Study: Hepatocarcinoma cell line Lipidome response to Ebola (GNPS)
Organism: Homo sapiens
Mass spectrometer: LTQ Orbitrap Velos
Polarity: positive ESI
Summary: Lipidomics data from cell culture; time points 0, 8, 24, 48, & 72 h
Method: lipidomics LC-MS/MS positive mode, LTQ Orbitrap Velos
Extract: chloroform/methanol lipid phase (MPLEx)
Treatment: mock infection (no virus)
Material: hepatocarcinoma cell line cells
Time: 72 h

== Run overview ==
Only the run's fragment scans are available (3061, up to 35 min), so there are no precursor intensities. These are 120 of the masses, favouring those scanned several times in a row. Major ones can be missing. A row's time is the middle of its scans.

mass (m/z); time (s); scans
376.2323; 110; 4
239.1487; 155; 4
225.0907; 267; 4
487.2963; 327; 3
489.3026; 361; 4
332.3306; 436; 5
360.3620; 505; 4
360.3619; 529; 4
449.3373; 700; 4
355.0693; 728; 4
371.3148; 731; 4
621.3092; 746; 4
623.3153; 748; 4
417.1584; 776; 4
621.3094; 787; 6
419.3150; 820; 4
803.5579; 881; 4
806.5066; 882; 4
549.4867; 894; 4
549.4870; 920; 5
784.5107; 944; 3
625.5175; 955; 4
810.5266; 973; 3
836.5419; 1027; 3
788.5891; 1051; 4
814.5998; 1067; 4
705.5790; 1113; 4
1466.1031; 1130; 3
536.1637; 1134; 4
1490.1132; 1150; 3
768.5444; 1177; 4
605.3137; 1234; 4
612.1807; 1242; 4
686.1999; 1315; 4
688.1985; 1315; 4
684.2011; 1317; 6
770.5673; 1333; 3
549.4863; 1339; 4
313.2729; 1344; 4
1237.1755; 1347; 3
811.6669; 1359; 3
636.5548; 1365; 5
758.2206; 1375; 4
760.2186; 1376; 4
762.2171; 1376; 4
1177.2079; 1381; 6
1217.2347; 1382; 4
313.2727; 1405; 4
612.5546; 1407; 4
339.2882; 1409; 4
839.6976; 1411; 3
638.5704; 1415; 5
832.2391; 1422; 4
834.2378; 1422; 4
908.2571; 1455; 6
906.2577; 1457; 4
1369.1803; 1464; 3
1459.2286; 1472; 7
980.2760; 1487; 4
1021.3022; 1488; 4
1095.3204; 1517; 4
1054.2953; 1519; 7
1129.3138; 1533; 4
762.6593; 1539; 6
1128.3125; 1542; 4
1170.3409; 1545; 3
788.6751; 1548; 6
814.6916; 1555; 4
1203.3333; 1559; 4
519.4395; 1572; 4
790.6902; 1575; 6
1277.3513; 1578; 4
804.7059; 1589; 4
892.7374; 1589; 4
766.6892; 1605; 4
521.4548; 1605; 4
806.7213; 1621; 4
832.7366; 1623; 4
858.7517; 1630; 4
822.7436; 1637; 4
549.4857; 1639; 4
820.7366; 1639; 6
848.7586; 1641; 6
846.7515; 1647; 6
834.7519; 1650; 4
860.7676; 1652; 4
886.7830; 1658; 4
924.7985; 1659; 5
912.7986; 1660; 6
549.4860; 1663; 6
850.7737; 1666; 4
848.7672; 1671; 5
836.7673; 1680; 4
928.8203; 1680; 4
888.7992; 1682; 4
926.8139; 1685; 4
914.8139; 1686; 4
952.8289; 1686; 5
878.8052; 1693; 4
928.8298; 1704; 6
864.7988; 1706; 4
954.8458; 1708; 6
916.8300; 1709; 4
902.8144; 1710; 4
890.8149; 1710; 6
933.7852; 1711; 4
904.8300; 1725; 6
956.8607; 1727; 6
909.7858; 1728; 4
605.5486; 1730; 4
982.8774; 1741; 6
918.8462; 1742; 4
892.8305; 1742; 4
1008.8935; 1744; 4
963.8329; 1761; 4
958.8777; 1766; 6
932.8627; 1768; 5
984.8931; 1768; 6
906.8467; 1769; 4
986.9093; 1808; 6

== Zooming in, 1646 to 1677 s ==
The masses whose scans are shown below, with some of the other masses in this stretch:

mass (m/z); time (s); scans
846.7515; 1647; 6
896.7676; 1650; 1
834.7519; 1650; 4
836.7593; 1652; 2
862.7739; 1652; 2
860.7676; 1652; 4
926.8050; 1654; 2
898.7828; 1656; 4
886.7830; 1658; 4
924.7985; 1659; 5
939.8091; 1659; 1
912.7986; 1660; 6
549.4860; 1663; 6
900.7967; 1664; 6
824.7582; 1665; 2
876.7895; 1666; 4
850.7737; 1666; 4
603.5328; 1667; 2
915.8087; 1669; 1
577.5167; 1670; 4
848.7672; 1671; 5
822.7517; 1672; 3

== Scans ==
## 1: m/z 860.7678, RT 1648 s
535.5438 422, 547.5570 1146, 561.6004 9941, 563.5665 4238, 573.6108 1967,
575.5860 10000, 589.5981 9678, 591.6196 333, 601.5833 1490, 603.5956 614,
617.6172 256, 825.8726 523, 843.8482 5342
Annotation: Ion formula probably C54H102NO6+. This scan alone may not settle the call.

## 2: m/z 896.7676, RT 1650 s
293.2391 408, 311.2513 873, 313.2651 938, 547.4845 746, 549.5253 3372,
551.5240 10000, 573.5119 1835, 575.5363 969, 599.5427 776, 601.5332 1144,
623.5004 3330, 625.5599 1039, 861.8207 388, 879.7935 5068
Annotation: Ion formula C57H102NO6+; adduct and structure open.

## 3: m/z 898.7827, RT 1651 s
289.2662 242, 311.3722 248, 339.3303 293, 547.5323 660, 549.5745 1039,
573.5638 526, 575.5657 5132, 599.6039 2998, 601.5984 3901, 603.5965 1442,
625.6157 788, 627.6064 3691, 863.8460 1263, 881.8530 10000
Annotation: Ion formula probably C57H104NO6+.

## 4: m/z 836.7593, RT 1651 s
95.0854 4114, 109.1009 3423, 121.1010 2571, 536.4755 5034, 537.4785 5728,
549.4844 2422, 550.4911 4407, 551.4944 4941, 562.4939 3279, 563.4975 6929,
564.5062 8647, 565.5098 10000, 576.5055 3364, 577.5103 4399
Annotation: Ion formula C52H100NO6+; adduct and structure open. What was isolated is the M+2 isotope of that ion.

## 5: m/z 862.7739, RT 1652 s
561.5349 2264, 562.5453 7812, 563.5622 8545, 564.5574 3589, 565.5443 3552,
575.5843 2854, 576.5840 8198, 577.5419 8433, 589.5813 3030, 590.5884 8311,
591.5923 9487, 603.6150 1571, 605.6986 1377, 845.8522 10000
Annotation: Ion formula probably C54H102NO6+. What was isolated is the M+2 isotope of that ion. (p = 0.54)

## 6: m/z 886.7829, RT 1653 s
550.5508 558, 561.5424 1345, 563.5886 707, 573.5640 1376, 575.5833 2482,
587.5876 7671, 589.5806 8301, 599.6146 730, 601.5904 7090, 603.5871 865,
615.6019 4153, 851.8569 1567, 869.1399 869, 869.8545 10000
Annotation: Ion formula C56H104NO6+; adduct and structure open. This scan alone may not settle the call.

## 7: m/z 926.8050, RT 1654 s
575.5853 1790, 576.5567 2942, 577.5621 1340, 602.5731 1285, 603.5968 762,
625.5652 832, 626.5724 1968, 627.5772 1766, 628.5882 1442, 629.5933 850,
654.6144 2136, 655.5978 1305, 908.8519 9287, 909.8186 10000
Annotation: Ion formula probably C59H106NO6+. What was isolated is the M+2 isotope of that ion.

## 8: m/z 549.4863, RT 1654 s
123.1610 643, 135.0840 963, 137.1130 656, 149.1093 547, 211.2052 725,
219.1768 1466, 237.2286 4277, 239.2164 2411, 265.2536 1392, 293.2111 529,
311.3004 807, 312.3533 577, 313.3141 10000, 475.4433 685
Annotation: Ion formula C35H65O4+; adduct and structure open. This scan alone may not settle the call. Much of the strong signal is not assigned to this ion.

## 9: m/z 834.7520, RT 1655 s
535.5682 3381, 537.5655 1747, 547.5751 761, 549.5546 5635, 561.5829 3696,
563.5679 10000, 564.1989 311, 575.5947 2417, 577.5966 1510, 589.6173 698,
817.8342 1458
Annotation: Ion formula C52H100NO6+; adduct and structure open. This scan alone may not settle the call.

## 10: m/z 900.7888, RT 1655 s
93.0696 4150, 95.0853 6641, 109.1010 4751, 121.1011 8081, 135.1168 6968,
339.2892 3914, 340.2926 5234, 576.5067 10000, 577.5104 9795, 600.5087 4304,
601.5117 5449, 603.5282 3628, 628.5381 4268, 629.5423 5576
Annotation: Ion formula probably C57H104NO6+. What was isolated is the M+2 isotope of that ion. (p = 0.67)

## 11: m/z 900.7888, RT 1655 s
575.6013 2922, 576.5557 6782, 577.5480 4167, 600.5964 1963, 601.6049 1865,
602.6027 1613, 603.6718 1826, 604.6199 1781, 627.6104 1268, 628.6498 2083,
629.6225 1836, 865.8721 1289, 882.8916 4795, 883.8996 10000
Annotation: Ion formula probably C57H104NO6+. What was isolated is the M+2 isotope of that ion.

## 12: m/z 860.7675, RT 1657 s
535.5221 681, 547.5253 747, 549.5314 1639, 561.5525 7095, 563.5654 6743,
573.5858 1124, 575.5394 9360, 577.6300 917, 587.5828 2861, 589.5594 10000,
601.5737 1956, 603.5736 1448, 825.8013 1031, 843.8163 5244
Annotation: Ion formula probably C54H102NO6+.

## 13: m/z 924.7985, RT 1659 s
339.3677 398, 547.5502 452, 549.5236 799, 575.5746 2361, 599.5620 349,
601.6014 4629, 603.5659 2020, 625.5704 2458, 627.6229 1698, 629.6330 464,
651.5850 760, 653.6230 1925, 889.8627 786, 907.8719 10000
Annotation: Ion formula probably C59H106NO6+.

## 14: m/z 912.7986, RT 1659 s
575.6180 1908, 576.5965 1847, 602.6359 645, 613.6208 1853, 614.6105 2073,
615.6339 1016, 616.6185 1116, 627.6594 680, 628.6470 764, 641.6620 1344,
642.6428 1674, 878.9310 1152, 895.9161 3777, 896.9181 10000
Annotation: Ion formula probably C58H106NO6+. Much of the strong signal is not assigned to this ion.

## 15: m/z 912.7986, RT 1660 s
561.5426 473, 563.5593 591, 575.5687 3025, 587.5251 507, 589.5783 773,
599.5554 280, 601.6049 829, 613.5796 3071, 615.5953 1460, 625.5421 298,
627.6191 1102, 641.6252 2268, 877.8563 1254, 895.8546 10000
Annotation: Ion formula probably C58H106NO6+. Much of the strong signal is not assigned to this ion.

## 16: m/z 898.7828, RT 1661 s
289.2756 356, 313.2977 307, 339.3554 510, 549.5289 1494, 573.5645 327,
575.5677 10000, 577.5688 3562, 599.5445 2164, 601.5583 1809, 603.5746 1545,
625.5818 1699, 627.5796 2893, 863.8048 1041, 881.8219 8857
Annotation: Ion formula probably C57H104NO6+.

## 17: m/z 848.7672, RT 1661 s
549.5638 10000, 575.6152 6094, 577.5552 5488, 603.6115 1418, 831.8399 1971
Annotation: Ion formula probably C53H102NO6+. This scan alone may not settle the call.

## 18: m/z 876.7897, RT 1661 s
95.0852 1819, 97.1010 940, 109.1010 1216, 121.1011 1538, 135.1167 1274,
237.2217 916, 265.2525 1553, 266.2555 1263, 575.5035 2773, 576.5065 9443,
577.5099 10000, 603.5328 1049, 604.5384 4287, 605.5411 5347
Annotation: Ion formula probably C55H104NO6+. What was isolated is the M+2 isotope of that ion.

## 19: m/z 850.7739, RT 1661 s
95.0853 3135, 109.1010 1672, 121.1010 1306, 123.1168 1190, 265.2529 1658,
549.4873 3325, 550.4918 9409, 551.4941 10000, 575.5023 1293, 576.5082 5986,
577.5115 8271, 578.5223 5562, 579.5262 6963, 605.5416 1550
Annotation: Ion formula C53H102NO6+; adduct and structure open. What was isolated is the M+2 isotope of that ion.

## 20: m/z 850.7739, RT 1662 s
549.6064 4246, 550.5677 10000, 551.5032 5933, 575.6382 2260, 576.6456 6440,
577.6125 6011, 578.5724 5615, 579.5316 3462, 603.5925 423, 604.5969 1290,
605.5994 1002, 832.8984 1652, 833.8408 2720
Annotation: Ion formula probably C53H102NO6+. What was isolated is the M+2 isotope of that ion.

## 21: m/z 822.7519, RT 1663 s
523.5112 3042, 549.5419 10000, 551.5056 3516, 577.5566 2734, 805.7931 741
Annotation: Ion formula probably C51H100NO6+. This scan alone may not settle the call.

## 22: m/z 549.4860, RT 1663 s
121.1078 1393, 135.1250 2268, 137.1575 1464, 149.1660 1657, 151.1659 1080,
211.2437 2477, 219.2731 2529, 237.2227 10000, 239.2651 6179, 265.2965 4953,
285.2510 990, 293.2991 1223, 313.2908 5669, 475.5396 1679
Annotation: Ion formula C35H65O4+; adduct and structure open. This scan alone may not settle the call.

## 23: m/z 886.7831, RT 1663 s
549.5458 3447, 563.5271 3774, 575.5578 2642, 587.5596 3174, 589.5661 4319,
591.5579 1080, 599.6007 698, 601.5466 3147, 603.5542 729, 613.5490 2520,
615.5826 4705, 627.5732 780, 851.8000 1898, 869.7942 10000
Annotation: Ion formula probably C56H104NO6+.

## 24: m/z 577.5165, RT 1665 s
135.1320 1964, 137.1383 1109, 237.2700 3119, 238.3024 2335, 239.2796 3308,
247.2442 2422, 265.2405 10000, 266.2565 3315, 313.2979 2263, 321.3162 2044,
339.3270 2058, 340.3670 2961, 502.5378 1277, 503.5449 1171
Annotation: Ion formula C37H69O4+; adduct and structure open. This scan alone may not settle the call.

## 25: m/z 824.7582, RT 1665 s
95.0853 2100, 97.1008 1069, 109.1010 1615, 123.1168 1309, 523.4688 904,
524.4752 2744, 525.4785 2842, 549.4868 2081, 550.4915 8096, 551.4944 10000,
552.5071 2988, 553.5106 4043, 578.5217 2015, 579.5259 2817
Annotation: Ion formula probably C51H100NO6+. What was isolated is the M+2 isotope of that ion.

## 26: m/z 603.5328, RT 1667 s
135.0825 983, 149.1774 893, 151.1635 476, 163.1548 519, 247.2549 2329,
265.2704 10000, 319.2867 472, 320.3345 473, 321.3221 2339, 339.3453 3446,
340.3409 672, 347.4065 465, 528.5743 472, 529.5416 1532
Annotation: Ion formula probably C39H71O4+.

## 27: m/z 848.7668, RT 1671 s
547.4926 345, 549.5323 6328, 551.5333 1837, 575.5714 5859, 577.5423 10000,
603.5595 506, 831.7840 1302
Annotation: Ion formula C53H102NO6+; adduct and structure open. This scan alone may not settle the call.

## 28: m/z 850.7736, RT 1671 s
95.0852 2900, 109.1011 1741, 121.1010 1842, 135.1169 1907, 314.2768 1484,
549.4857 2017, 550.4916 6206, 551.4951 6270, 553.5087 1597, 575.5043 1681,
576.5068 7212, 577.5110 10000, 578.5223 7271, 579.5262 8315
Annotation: Ion formula probably C53H102NO6+. What was isolated is the M+2 isotope of that ion.

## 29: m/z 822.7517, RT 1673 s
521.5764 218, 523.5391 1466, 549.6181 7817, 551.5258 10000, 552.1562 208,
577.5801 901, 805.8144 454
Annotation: Ion formula probably C51H100NO6+. This scan alone may not settle the call. (p = 0.76)

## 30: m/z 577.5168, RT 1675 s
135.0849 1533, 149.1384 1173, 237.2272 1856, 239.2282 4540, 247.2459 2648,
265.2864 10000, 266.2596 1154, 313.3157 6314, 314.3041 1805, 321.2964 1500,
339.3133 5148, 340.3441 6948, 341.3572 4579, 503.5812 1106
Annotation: Ion formula C37H69O4+; adduct and structure open. This scan alone may not settle the call.

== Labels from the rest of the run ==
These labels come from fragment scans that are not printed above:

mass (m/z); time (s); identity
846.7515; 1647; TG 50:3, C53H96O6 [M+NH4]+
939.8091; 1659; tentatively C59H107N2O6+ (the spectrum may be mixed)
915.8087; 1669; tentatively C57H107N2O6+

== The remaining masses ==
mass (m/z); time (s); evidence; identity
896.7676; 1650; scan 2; probably C57H102NO6+
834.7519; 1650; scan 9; probably C52H100NO6+
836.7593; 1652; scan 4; perhaps an isotope peak of C52H100NO6+
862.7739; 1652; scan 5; perhaps an isotope peak of C54H102NO6+
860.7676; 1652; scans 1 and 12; tentatively C54H102NO6+
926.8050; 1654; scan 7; perhaps an isotope peak of C59H106NO6+
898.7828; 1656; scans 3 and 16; tentatively C57H104NO6+
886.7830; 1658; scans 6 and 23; probably C56H104NO6+
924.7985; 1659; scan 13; tentatively C59H106NO6+
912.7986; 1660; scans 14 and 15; tentatively C58H106NO6+ (the spectrum may be mixed)
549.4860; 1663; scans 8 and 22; probably C35H65O4+ (the spectrum may be mixed)
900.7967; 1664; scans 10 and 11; perhaps an isotope peak of C57H104NO6+
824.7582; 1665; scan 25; perhaps an isotope peak of C51H100NO6+
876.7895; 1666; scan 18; perhaps an isotope peak of C55H104NO6+
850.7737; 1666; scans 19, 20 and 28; perhaps an isotope peak of C53H102NO6+
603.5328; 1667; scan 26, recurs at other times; tentatively C39H71O4+ (perhaps background, or a peak's tail)
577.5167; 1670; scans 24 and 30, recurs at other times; probably C37H69O4+ (perhaps background, or a peak's tail)
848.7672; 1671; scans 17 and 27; tentatively C53H102NO6+
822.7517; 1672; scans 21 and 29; tentatively C51H100NO6+